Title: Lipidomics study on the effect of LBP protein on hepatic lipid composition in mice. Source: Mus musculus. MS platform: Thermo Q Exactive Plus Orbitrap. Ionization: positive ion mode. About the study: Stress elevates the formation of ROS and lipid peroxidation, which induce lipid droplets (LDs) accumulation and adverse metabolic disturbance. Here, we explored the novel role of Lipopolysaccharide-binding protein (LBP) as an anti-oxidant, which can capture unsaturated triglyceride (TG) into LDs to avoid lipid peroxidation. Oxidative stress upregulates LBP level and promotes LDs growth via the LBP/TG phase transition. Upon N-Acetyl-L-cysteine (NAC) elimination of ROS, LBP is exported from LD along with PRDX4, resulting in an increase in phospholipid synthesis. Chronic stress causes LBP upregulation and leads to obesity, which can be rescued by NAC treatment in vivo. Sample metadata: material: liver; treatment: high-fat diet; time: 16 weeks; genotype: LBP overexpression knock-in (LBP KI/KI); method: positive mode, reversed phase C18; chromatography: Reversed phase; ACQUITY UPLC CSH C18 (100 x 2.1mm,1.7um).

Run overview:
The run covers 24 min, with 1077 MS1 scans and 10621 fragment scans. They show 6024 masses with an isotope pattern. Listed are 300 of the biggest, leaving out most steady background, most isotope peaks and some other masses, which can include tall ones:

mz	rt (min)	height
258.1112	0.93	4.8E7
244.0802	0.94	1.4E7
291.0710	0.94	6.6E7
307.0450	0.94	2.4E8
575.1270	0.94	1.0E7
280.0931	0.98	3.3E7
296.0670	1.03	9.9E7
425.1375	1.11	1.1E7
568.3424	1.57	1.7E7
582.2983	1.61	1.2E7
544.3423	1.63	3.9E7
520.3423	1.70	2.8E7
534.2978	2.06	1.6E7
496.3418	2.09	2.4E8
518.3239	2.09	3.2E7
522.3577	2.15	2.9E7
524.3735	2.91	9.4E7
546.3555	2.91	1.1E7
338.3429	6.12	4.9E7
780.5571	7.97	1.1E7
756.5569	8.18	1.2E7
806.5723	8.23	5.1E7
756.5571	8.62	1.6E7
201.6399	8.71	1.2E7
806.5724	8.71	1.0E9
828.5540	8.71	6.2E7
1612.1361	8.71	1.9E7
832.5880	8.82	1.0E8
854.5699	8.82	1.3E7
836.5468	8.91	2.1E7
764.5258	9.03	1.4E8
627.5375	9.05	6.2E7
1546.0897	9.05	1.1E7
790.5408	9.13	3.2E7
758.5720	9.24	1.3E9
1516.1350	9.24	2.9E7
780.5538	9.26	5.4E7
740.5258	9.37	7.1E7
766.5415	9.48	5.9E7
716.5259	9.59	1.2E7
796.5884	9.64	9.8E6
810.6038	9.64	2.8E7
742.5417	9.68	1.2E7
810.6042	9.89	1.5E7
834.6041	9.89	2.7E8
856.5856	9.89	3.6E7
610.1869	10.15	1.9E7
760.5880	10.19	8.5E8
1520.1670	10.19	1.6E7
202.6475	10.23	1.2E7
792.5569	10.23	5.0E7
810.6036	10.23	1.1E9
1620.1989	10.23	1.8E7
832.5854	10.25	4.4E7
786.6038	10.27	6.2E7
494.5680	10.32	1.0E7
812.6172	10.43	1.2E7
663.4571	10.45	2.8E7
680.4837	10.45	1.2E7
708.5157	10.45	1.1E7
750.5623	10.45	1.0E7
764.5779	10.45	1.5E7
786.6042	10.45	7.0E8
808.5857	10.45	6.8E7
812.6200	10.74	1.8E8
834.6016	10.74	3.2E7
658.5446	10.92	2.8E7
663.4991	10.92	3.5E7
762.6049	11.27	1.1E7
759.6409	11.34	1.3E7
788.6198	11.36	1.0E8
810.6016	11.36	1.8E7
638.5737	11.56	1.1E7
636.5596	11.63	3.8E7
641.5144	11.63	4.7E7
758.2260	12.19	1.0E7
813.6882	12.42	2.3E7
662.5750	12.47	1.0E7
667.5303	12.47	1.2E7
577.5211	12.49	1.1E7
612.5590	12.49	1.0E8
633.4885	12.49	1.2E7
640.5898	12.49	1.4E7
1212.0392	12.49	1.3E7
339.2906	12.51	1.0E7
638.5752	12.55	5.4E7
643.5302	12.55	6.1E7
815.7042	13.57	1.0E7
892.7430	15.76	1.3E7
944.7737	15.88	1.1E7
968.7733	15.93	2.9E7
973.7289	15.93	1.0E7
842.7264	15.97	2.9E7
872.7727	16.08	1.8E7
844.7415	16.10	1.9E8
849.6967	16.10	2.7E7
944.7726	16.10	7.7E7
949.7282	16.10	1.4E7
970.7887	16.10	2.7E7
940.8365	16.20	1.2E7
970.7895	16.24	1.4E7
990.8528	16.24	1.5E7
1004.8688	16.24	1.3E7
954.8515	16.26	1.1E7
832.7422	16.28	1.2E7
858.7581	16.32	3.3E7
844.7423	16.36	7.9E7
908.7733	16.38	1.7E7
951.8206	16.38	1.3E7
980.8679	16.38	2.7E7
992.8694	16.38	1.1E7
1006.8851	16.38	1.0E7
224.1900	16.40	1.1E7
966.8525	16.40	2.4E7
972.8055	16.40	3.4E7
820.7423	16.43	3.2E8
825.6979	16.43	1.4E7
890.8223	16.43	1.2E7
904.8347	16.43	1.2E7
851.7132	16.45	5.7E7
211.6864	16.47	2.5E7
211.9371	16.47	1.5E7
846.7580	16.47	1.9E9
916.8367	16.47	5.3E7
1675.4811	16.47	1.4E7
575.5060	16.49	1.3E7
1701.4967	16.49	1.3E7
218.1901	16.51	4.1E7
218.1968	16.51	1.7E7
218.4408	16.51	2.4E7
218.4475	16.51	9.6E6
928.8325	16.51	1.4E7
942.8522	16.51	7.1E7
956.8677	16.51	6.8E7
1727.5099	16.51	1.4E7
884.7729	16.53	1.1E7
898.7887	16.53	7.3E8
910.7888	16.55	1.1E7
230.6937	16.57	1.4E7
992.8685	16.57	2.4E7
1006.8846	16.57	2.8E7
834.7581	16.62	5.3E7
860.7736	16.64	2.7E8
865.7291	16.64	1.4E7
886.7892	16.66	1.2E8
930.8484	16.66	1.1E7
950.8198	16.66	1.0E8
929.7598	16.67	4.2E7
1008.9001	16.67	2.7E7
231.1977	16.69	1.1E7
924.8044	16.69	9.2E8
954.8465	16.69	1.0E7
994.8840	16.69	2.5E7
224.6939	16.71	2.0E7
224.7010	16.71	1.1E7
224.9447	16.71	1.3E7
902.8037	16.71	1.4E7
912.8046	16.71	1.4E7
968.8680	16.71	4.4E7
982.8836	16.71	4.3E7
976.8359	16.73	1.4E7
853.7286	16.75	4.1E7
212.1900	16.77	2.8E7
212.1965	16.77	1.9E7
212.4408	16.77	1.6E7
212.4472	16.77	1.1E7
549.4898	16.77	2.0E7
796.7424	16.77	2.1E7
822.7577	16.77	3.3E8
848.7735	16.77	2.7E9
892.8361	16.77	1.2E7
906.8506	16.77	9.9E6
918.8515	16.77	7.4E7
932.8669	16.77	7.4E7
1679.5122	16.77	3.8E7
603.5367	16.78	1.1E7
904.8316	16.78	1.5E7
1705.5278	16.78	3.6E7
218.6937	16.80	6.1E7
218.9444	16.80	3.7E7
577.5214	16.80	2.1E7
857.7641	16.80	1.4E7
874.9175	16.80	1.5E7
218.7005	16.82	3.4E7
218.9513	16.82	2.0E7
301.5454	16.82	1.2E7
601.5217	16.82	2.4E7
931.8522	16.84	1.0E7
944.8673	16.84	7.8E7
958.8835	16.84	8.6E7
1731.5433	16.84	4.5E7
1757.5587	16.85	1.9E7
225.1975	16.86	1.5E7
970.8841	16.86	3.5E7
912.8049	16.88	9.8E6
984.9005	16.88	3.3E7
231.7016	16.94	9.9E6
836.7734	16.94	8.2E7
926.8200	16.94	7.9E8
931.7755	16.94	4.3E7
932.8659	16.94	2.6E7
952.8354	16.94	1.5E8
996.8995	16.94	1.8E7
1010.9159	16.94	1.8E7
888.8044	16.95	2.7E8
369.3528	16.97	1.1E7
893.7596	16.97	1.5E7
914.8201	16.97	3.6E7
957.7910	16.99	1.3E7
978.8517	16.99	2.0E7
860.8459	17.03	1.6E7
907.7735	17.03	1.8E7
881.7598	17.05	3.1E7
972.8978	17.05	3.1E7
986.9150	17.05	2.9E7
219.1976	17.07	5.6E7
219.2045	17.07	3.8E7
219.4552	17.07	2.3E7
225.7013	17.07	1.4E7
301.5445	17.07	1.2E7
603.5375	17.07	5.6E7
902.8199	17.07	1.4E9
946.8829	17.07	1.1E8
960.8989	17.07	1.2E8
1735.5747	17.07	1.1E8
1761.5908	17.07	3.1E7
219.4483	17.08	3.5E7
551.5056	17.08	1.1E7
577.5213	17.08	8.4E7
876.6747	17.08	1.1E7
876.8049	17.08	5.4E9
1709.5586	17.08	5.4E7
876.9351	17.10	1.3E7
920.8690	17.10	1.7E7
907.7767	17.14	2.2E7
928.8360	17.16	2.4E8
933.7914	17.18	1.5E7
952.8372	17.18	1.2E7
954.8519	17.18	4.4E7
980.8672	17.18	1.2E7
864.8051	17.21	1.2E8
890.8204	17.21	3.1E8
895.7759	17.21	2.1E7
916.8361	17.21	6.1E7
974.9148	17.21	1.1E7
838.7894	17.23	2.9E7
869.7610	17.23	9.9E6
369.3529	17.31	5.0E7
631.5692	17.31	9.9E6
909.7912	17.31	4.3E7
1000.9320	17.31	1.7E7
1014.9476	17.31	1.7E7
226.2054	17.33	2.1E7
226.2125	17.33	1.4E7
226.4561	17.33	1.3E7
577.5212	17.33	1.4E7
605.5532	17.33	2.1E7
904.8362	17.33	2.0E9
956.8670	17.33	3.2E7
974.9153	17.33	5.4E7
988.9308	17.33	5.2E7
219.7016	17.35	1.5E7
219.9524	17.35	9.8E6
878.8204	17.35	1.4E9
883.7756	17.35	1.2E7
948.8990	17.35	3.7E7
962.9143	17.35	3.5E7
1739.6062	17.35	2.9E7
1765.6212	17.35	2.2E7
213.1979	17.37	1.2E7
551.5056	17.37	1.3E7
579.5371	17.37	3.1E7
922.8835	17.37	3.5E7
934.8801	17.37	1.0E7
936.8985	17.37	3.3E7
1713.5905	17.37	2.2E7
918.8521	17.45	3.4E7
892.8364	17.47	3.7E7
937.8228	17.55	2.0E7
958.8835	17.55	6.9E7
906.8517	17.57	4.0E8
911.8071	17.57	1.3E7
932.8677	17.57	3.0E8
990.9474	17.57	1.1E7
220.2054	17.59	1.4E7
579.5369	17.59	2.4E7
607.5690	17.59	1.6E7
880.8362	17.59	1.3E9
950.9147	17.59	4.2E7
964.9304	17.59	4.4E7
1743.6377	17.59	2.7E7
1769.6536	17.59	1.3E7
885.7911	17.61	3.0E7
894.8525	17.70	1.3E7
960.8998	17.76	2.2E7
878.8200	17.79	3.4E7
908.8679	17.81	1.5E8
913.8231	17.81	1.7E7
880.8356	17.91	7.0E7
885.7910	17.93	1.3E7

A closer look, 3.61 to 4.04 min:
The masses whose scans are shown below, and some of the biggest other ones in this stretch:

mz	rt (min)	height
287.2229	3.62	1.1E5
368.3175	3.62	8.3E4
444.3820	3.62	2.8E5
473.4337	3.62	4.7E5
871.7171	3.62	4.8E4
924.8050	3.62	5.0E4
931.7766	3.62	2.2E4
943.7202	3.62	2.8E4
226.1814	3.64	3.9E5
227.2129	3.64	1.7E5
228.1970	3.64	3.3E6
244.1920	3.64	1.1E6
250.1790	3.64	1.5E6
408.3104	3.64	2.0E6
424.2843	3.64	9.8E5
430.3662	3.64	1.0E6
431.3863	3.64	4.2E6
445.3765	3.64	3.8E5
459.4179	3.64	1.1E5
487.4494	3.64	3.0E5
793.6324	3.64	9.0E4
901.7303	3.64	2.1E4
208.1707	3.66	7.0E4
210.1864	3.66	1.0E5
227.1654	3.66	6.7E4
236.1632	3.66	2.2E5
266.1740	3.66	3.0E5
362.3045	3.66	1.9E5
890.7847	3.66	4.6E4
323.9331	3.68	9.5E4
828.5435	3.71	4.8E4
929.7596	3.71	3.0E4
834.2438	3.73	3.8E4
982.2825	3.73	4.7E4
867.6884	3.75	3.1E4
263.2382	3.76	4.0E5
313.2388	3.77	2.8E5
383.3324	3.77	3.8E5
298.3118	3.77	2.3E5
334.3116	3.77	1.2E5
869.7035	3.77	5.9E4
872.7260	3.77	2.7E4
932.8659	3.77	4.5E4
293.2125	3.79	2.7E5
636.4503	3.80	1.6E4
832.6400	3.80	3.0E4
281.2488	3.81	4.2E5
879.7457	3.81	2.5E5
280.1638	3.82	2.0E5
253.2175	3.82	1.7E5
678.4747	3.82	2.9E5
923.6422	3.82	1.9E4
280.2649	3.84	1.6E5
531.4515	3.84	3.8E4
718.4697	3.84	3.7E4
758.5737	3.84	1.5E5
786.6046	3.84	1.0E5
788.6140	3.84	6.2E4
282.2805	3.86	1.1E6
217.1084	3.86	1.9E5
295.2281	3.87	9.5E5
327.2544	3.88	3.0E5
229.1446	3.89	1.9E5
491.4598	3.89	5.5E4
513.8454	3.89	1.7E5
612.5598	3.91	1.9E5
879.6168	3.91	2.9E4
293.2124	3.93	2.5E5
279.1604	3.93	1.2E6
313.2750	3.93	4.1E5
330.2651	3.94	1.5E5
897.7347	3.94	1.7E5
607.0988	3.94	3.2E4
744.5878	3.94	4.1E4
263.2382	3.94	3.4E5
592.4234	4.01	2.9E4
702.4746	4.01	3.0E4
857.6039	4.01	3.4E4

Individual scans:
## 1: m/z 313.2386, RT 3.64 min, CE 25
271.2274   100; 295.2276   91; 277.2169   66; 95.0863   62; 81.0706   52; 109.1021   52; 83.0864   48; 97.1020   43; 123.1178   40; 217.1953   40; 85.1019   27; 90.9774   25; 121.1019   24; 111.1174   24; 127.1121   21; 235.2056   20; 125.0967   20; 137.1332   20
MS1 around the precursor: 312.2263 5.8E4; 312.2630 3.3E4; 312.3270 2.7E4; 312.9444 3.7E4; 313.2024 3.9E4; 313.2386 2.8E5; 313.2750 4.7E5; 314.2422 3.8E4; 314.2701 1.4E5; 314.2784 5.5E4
Composition C18H33O4+; not identified further. The spectrum may be mixed.
Peak assignments:
137.1332: C10H17+
127.1121: C8H15O+
125.0967: C8H13O+
123.1178: C9H15+
111.1174: C8H15+
109.1021: C8H13+
97.1020: C7H13+
95.0863: C7H11+
85.1019: C6H13+
83.0864: C6H11+
81.0706: C6H9+

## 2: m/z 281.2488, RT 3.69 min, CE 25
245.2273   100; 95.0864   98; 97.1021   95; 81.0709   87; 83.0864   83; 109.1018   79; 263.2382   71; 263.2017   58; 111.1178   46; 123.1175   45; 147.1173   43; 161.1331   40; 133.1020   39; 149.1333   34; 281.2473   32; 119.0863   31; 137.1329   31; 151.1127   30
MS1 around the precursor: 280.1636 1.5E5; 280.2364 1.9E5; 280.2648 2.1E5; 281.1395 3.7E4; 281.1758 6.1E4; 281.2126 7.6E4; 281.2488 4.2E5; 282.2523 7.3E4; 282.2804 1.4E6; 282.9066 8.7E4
Composition C18H33O2+; not identified further.
Peak assignments:
281.2473: C18H33O2+ precursor
263.2382: C18H31O+
151.1127: C10H15O+
149.1333: C11H17+
147.1173: C11H15+
137.1329: C10H17+
133.1020: C10H13+
123.1175: C9H15+
119.0863: C9H11+
111.1178: C8H15+
109.1018: C8H13+
97.1021: C7H13+
95.0864: C7H11+
83.0864: C6H11+
81.0709: C6H9+

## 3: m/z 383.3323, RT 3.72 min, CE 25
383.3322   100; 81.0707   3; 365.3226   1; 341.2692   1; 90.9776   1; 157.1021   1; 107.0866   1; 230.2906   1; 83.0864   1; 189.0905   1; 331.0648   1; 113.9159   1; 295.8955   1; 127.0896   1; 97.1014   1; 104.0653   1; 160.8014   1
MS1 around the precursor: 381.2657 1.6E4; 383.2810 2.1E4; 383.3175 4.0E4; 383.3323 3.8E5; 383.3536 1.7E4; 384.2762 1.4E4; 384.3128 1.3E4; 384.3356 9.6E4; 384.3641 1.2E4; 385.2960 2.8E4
Best ion formula, uncertain: C27H43O+.

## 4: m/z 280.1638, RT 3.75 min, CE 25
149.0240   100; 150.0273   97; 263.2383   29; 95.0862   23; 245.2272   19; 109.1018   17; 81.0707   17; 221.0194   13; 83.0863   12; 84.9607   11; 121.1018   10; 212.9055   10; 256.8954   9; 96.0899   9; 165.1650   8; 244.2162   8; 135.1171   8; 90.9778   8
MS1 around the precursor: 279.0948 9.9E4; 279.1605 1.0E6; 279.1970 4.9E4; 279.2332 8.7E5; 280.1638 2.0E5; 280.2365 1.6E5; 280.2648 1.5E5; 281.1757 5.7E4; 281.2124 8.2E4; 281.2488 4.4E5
[M+H]+ of C16H22O4; a weak lead is Butyl isobutyl phthalate, CCCCOC(=O)c1ccccc1C(=O)OCC(C)C or something close to it. What was isolated is the M+1 isotope of that ion. The spectrum may be mixed.

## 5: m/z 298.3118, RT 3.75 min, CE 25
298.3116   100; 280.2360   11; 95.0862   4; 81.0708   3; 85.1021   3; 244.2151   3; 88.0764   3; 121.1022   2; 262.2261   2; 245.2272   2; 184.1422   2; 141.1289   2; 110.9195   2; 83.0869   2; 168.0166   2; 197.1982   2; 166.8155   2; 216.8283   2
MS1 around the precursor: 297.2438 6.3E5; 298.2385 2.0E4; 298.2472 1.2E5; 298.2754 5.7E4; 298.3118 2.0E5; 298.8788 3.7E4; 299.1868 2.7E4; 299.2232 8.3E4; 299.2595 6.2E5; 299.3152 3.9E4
Composition C19H40NO+; not identified further. This scan alone may not settle the call. The spectrum may be mixed.

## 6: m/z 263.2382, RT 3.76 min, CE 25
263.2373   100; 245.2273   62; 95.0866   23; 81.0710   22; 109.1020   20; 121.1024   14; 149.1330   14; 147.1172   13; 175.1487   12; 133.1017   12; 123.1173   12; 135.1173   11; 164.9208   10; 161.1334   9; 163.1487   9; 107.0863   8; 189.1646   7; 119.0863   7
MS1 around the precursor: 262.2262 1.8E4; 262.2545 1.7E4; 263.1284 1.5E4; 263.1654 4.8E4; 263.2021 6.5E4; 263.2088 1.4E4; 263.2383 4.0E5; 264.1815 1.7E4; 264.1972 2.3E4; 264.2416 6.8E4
Fragments with one fitting formula: 161.1334 C12H17+, 133.1017 C10H13+, 123.1173 C9H15+, 119.0863 C9H11+, 109.1020 C8H13+, 107.0863 C8H11+, 95.0866 C7H11+, 81.0710 C6H9+.

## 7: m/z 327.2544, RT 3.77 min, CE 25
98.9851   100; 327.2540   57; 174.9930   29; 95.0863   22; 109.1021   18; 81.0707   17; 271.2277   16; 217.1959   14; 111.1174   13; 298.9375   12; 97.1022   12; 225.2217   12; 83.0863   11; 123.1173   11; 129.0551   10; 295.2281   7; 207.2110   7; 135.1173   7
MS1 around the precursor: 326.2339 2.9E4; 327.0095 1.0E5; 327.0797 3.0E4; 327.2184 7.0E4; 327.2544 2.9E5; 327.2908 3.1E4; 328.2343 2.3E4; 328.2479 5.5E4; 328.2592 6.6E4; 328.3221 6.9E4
Composition C19H35O4+; not identified further. This scan alone may not settle the call. The spectrum may be mixed.

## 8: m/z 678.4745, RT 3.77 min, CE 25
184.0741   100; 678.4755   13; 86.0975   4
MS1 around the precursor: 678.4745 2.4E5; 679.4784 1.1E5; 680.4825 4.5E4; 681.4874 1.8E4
Composition C35H69NO9P+; not identified further.
Peak assignments:
678.4755: C35H69NO9P+ precursor
184.0741: C5H15NO4P+
86.0975: C5H12N+

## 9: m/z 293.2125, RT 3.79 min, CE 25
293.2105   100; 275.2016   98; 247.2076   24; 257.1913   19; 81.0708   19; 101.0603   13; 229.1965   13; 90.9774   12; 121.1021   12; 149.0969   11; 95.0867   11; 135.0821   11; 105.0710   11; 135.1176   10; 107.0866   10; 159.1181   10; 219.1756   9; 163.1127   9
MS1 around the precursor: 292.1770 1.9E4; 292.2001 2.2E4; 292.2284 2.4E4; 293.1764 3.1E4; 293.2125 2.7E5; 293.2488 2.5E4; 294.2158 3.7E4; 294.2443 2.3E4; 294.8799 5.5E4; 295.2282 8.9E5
Mass differences fit 2 H2O to 257.1913, CH2O2 to 247.2076, CH2O2 + H2O to 229.1965. Fragments with one fitting formula: 163.1127 C11H15O+, 159.1181 C12H15+, 135.1176 C10H15+, 135.0821 C9H11O+, 107.0866 C8H11+, 105.0710 C8H9+, 101.0603 C5H9O2+, 95.0867 C7H11+, 81.0708 C6H9+.

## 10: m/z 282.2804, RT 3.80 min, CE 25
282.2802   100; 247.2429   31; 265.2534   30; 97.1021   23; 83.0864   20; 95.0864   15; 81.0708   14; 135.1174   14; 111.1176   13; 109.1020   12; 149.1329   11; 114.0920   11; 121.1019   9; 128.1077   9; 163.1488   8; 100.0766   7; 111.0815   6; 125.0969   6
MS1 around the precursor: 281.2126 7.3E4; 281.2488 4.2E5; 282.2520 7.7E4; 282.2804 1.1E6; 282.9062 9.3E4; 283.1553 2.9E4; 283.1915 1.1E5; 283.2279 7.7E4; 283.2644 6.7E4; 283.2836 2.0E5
Composition C18H36NO+; not identified further. Class: Fatty Acyls.
Peak assignments:
282.2802: C18H36NO+ precursor
149.1329: C11H17+
135.1174: C10H15+
128.1077: C7H14NO+
125.0969: C8H13O+
114.0920: C6H12NO+
111.1176: C8H15+
111.0815: C7H11O+
109.1020: C8H13+
100.0766: C5H10NO+
97.1021: C7H13+
95.0864: C7H11+
83.0864: C6H11+
81.0708: C6H9+

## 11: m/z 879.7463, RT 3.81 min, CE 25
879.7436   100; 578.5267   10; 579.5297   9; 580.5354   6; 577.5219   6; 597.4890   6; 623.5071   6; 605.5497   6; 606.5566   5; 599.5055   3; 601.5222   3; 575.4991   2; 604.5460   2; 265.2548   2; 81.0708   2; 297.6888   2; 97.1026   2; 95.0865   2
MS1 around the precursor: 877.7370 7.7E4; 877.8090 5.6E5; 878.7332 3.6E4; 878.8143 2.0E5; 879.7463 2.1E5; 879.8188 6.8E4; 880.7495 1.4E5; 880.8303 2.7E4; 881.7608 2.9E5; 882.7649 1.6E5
Composition C55H100NaO6+; not identified further. This scan alone may not settle the call.

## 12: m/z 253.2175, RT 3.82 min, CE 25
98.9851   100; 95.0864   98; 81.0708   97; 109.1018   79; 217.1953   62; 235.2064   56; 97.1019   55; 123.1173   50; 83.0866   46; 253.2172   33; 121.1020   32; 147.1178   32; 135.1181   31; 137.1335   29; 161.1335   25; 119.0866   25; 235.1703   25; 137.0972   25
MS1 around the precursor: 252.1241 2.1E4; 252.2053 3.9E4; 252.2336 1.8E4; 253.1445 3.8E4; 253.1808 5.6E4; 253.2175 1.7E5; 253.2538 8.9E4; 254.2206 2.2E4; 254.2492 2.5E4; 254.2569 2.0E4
Composition C16H29O2+; not identified further. The spectrum may be mixed.
Peak assignments:
253.2172: C16H29O2+ precursor
137.1335: C10H17+
137.0972: C9H13O+
135.1181: C10H15+
123.1173: C9H15+
119.0866: C9H11+
109.1018: C8H13+
97.1019: C7H13+
95.0864: C7H11+
83.0866: C6H11+
81.0708: C6H9+

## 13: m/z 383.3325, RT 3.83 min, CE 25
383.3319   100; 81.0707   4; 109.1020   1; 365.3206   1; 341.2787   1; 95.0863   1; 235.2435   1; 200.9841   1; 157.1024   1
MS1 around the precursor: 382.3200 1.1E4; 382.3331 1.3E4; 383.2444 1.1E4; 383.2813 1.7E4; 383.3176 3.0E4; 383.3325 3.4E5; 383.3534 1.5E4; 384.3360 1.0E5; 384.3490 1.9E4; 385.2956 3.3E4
Likely formula C27H42O ([M+H]+, ion C27H43O+). Class: Steroids and steroid derivatives.
Structure candidates, most likely first:
3,5-cholestadien-7-one, CC(C)CCCC(C)C1CCC2C3C(=O)C=C4C=CCCC4(C)C3CCC12C as [M+H]+: 0.51
CC(C)CCCC(C)C1CCC2C3=CC=C4CC(=O)CCC4(C)C3CCC21C as [M+H]+: 0.13
7-Oxocholesterol, CC(C)CCCC(C)C1CCC2C3C(=O)C=C4CC(O)CCC4(C)C3CCC12C as [M+H-H2O]+: 0.04
CC(C)CCCC(C)C1CCC2C3C(C=O)=C4C=CCCC4(C)C3CCC12C as [M+H]+: 0.04
something else: 0.28
Peak assignments:
383.3319: C27H43O+ precursor
235.2435: C17H31+
157.1024: C12H13+
109.1020: C8H13+
95.0863: C7H11+
81.0707: C6H9+

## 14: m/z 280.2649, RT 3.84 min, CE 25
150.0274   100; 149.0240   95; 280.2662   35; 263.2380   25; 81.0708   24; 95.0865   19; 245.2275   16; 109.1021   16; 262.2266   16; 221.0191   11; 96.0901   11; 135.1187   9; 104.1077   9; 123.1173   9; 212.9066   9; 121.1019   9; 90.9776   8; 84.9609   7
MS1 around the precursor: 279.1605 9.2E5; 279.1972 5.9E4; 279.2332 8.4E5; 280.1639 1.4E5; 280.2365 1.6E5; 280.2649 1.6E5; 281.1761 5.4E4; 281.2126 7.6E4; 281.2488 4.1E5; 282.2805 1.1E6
Best ion formula, uncertain: C18H34NO+. The spectrum may be mixed.

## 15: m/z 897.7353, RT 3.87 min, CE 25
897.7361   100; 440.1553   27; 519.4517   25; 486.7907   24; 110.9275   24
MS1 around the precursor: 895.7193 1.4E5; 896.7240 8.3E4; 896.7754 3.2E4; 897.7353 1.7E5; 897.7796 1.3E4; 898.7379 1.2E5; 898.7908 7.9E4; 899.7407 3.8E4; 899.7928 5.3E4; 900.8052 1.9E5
Best ion formula, uncertain: C55H102KO6+. Another ion of the same compound would help confirm this.

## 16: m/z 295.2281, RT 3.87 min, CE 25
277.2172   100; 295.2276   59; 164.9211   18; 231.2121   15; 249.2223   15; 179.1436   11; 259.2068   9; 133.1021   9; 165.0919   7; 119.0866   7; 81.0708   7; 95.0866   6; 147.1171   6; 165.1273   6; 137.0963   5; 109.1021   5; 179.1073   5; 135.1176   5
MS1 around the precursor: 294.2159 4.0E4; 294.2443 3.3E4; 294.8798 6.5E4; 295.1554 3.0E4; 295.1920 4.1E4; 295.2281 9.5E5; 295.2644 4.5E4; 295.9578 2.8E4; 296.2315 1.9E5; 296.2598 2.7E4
Likely formula C18H30O3 ([M+H]+, ion C18H31O3+).

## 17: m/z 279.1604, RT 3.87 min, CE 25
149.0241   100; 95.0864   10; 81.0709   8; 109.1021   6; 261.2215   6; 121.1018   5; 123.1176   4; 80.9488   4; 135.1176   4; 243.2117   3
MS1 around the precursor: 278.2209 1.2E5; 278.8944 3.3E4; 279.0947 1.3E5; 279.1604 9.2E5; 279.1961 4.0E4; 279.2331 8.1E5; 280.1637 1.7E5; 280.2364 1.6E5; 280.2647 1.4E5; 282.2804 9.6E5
Likely formula C16H22O4 ([M+H]+, ion C16H23O4+). The spectrum may be mixed.
Peak assignments:
149.0241: C8H5O3+
109.1021: C8H13+
95.0864: C7H11+
81.0709: C6H9+

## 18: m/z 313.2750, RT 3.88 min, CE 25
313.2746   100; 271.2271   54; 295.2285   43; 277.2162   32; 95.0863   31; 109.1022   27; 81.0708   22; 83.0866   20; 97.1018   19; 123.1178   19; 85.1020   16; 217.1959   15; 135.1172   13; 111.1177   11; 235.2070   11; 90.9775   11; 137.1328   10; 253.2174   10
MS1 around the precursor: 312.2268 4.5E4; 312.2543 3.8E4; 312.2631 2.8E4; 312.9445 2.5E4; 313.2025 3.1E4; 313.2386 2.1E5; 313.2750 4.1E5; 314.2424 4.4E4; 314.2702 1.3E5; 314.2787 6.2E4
Composition C19H37O3+; not identified further. Possibly formed in the source.
Peak assignments:
313.2746: C19H37O3+ precursor
253.2174: C16H29O2+
235.2070: C16H27O+
137.1328: C10H17+
135.1172: C10H15+
123.1178: C9H15+
111.1177: C8H15+
109.1022: C8H13+
97.1018: C7H13+
95.0863: C7H11+
85.1020: C6H13+
83.0866: C6H11+
81.0708: C6H9+

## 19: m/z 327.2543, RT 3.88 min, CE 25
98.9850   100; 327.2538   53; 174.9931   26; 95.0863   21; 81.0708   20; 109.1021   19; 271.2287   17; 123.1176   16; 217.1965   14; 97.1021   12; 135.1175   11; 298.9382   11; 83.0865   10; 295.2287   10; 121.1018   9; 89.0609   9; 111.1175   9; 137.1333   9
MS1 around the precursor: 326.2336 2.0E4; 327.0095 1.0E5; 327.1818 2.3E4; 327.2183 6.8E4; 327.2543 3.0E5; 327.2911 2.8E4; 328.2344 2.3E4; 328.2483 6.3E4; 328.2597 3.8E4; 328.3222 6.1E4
Composition C19H35O4+; not identified further. This scan alone may not settle the call.
Peak assignments:
327.2538: C19H35O4+ precursor
295.2287: C18H31O3+
271.2287: C16H31O3+
217.1965: C16H25+
137.1333: C10H17+
135.1175: C10H15+
123.1176: C9H15+
111.1175: C8H15+
109.1021: C8H13+
97.1021: C7H13+
95.0863: C7H11+
83.0865: C6H11+
81.0708: C6H9+

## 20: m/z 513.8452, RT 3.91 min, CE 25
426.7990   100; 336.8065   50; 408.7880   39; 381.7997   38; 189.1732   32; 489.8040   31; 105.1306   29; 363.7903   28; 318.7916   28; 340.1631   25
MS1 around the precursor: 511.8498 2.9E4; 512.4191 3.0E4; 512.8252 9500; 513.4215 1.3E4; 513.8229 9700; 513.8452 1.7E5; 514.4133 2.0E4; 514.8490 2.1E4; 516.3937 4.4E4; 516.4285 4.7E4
Reads as inorganic or metal-containing ion.

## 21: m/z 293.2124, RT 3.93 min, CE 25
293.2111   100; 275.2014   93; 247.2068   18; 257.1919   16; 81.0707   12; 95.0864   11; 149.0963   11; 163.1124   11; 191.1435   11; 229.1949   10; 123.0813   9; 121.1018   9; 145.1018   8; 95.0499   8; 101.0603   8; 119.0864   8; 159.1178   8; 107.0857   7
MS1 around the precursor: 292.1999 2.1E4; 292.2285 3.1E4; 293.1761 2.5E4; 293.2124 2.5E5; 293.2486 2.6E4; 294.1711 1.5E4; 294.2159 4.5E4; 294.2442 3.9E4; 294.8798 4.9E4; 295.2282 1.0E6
Mass differences fit 2 H2O to 257.1919, CH2O2 to 247.2068. Fragments with one fitting formula: 159.1178 C12H15+, 145.1018 C11H13+, 123.0813 C8H11O+, 119.0864 C9H11+, 101.0603 C5H9O2+, 95.0864 C7H11+, 95.0499 C6H7O+, 81.0707 C6H9+.

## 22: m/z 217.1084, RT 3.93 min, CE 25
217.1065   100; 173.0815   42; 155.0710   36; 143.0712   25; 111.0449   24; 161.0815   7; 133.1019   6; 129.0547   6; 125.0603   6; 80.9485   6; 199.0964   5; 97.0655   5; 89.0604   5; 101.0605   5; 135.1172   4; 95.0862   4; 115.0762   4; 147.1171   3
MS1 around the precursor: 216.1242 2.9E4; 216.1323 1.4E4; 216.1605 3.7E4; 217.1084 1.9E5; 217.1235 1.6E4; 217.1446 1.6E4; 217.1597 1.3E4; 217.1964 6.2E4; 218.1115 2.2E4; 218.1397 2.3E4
Fragments with one fitting formula: 143.0712 C7H11O3+, 115.0762 C6H11O2+, 111.0449 C6H7O2+, 101.0605 C5H9O2+, 97.0655 C6H9O+, 95.0862 C7H11+, 89.0604 C4H9O2+.

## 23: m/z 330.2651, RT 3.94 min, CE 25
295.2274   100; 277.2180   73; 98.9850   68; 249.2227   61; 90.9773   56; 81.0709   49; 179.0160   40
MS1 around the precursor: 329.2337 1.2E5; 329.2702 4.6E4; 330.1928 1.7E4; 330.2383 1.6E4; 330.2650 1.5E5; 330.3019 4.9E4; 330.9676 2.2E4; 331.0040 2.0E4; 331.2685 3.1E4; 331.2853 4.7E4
Likely formula C18H32O4 ([M+NH4]+, ion C18H36NO4+).

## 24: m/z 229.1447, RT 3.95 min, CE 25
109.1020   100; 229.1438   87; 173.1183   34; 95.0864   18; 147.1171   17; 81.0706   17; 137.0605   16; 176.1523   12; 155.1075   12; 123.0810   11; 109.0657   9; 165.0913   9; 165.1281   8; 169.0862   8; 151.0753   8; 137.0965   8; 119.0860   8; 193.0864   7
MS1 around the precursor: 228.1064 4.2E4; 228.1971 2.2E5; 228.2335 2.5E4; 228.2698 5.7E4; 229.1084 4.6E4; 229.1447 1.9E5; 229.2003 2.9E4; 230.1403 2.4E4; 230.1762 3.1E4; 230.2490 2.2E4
Likely formula C12H20O4 ([M+H]+, ion C12H21O4+).
Peak assignments:
229.1438: C12H21O4+ precursor
173.1183: C9H17O3+
165.1281: C11H17O+
155.1075: C9H15O2+
147.1171: C11H15+
137.0965: C9H13O+
123.0810: C8H11O+
119.0860: C9H11+
109.1020: C8H13+
109.0657: C7H9O+
95.0864: C7H11+
81.0706: C6H9+

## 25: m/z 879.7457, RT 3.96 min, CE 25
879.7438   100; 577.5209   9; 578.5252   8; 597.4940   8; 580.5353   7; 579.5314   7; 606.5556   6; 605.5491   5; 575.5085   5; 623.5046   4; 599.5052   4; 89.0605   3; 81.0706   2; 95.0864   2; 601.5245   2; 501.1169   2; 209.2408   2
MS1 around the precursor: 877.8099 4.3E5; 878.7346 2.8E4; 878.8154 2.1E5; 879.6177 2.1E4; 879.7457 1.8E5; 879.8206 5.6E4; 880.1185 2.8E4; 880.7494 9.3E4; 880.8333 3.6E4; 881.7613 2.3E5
Fragments with one fitting formula: 95.0864 C7H11+, 89.0605 C4H9O2+, 81.0706 C6H9+. Possible markers: 89.0605 (polyethylene glycol unit).

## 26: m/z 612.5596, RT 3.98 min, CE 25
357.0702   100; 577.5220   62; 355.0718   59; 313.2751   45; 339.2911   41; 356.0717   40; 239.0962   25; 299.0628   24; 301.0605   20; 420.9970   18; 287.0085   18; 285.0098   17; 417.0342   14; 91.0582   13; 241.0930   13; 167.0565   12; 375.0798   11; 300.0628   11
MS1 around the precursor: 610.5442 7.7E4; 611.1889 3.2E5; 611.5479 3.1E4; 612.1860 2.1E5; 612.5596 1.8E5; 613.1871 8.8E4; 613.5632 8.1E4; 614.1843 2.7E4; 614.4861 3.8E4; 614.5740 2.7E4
Composition C37H74NO5+; not identified further. Some main peaks are unassigned, so the spectrum may be mixed. The spectrum may be mixed.

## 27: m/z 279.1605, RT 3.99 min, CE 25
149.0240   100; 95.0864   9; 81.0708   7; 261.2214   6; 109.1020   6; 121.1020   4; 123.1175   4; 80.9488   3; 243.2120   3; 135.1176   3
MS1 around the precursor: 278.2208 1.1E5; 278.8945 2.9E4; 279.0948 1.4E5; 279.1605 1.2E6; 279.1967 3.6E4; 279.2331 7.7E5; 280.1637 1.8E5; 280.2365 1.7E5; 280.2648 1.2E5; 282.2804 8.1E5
Likely formula C16H22O4 ([M+H]+, ion C16H23O4+). Class: Benzene and substituted derivatives.
Peak assignments:
149.0240: C8H5O3+
109.1020: C8H13+
95.0864: C7H11+
81.0708: C6H9+

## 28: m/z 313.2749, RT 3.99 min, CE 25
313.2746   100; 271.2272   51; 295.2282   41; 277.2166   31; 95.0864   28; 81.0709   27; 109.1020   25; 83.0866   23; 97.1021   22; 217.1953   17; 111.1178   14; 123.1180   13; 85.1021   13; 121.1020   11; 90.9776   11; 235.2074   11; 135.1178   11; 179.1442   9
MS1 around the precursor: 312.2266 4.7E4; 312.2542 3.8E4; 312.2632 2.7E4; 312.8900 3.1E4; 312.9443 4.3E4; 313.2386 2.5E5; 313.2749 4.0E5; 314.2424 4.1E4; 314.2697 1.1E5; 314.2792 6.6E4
Composition C19H37O3+; not identified further. Possibly formed in the source.
Peak assignments:
313.2746: C19H37O3+ precursor
235.2074: C16H27O+
135.1178: C10H15+
123.1180: C9H15+
111.1178: C8H15+
109.1020: C8H13+
97.1021: C7H13+
95.0864: C7H11+
85.1021: C6H13+
83.0866: C6H11+
81.0709: C6H9+

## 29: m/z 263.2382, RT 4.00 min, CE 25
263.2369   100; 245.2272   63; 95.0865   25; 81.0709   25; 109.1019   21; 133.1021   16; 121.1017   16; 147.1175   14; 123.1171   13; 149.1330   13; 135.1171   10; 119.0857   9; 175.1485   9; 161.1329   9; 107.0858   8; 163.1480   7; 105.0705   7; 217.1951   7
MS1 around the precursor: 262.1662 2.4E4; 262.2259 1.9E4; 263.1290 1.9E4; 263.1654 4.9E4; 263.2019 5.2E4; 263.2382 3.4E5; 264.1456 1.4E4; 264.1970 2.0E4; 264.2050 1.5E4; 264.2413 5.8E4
Fragments with one fitting formula: 147.1175 C11H15+, 133.1021 C10H13+, 109.1019 C8H13+, 105.0705 C8H9+, 95.0865 C7H11+, 81.0709 C6H9+.

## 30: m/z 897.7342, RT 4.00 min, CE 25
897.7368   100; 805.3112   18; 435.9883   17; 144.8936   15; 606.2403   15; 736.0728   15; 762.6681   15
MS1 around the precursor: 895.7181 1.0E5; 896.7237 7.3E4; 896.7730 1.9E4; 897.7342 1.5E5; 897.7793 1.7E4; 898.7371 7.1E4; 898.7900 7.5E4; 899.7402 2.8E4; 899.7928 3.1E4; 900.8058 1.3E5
Composition C55H102KO6+; not identified further. Another ion of the same compound would help confirm this.

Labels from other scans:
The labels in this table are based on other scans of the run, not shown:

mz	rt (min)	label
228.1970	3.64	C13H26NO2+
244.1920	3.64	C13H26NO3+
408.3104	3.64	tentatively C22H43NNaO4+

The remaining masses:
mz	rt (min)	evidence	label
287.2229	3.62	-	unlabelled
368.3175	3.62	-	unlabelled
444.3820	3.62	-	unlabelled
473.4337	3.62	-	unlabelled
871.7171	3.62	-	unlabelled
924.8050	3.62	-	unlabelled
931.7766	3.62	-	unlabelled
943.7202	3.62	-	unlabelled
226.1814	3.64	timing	probably [M+H-H2O]+ of the molecule that gives 244.1920 (C13H25NO3)
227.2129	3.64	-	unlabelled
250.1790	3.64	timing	probably [M+Na]+ of the molecule that gives 228.1970 (C13H25NO2)
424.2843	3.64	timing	probably [M+K]+ of the molecule that gives 408.3104 (tentatively C22H43NO4)
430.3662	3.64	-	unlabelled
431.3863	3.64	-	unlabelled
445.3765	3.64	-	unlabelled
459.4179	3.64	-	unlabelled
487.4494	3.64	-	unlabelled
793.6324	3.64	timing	probably [2M+Na]+ of the molecule that gives 408.3104 (tentatively C22H43NO4)
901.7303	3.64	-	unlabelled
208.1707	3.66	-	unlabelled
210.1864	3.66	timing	probably [M+H-H2O]+ of the molecule that gives 228.1970 (C13H25NO2)
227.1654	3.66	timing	probably [M+H-NH3]+ of the molecule that gives 244.1920 (C13H25NO3)
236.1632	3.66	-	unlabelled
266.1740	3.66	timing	probably [M+Na]+ of the molecule that gives 244.1920 (C13H25NO3)
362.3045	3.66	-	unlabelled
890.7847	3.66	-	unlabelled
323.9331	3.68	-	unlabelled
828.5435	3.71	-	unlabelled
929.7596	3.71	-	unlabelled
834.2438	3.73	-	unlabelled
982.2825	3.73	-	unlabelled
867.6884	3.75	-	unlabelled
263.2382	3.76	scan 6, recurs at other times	unlabelled (perhaps background, or a peak's tail)
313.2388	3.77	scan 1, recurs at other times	C18H33O4+ (the spectrum may be mixed) (perhaps background, or a peak's tail)
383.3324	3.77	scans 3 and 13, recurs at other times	probably C27H42O [M+H]+ (perhaps background, or a peak's tail)
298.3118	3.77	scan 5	probably C19H40NO+ (the spectrum may be mixed)
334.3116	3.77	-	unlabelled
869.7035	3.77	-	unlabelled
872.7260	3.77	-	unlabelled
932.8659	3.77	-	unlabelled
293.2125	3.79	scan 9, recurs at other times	unlabelled (perhaps background, or a peak's tail)
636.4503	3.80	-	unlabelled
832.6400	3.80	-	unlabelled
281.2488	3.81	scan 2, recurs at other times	C18H33O2+ (perhaps background, or a peak's tail)
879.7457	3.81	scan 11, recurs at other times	probably C55H100NaO6+ (perhaps background, or a peak's tail)
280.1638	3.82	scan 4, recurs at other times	perhaps an isotope peak of C16H23O4+ (perhaps background, or a peak's tail)
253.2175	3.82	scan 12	C16H29O2+ (the spectrum may be mixed)
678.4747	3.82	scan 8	C35H69NO9P+
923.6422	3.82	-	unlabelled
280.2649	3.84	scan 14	tentatively C18H34NO+ (the spectrum may be mixed)
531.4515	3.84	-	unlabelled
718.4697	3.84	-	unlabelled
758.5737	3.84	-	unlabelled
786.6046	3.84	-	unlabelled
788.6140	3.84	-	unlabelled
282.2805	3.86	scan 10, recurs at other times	C18H36NO+ (perhaps background, or a peak's tail)
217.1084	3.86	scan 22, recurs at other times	unlabelled (perhaps background, or a peak's tail)
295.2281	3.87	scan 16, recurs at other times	probably C18H30O3 [M+H]+ (perhaps background, or a peak's tail)
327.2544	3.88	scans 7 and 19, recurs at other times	probably C19H35O4+ (the spectrum may be mixed) (perhaps background, or a peak's tail)
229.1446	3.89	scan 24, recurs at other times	probably C12H20O4 [M+H]+ (perhaps background, or a peak's tail)
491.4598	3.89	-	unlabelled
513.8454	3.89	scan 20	probably an inorganic or metal-containing ion
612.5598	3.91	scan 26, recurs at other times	probably C37H74NO5+ (the spectrum may be mixed) (perhaps background, or a peak's tail)
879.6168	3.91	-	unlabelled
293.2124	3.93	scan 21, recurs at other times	unlabelled (perhaps background, or a peak's tail)
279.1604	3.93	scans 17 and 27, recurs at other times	probably C16H22O4 [M+H]+ (the spectrum may be mixed) (perhaps background, or a peak's tail)
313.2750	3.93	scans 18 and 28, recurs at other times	C19H37O3+ (perhaps background, or a peak's tail)
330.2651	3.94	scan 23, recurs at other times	probably C18H32O4 [M+NH4]+ (perhaps background, or a peak's tail)
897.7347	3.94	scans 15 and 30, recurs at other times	tentatively C55H102KO6+ (perhaps background, or a peak's tail)
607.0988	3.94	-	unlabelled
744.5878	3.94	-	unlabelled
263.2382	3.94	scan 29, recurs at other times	unlabelled (perhaps background, or a peak's tail)
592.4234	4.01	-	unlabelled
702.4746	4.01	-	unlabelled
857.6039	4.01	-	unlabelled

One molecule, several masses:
- At 3.64 min, 3 masses probably come from one molecule, C13H25NO2: 228.1970 [M+H]+, 250.1790 [M+Na]+ and 210.1864 [M+H-H2O]+.
- At 3.64 min, 3 masses probably come from one molecule, C22H43NO4: 408.3104 [M+Na]+, 424.2843 [M+K]+ and 793.6324 [2M+Na]+.
- At 3.64 min, 4 masses probably come from one molecule, C13H25NO3: 244.1920 [M+H]+, 266.1740 [M+Na]+, 226.1814 [M+H-H2O]+ and 227.1654 [M+H-NH3]+.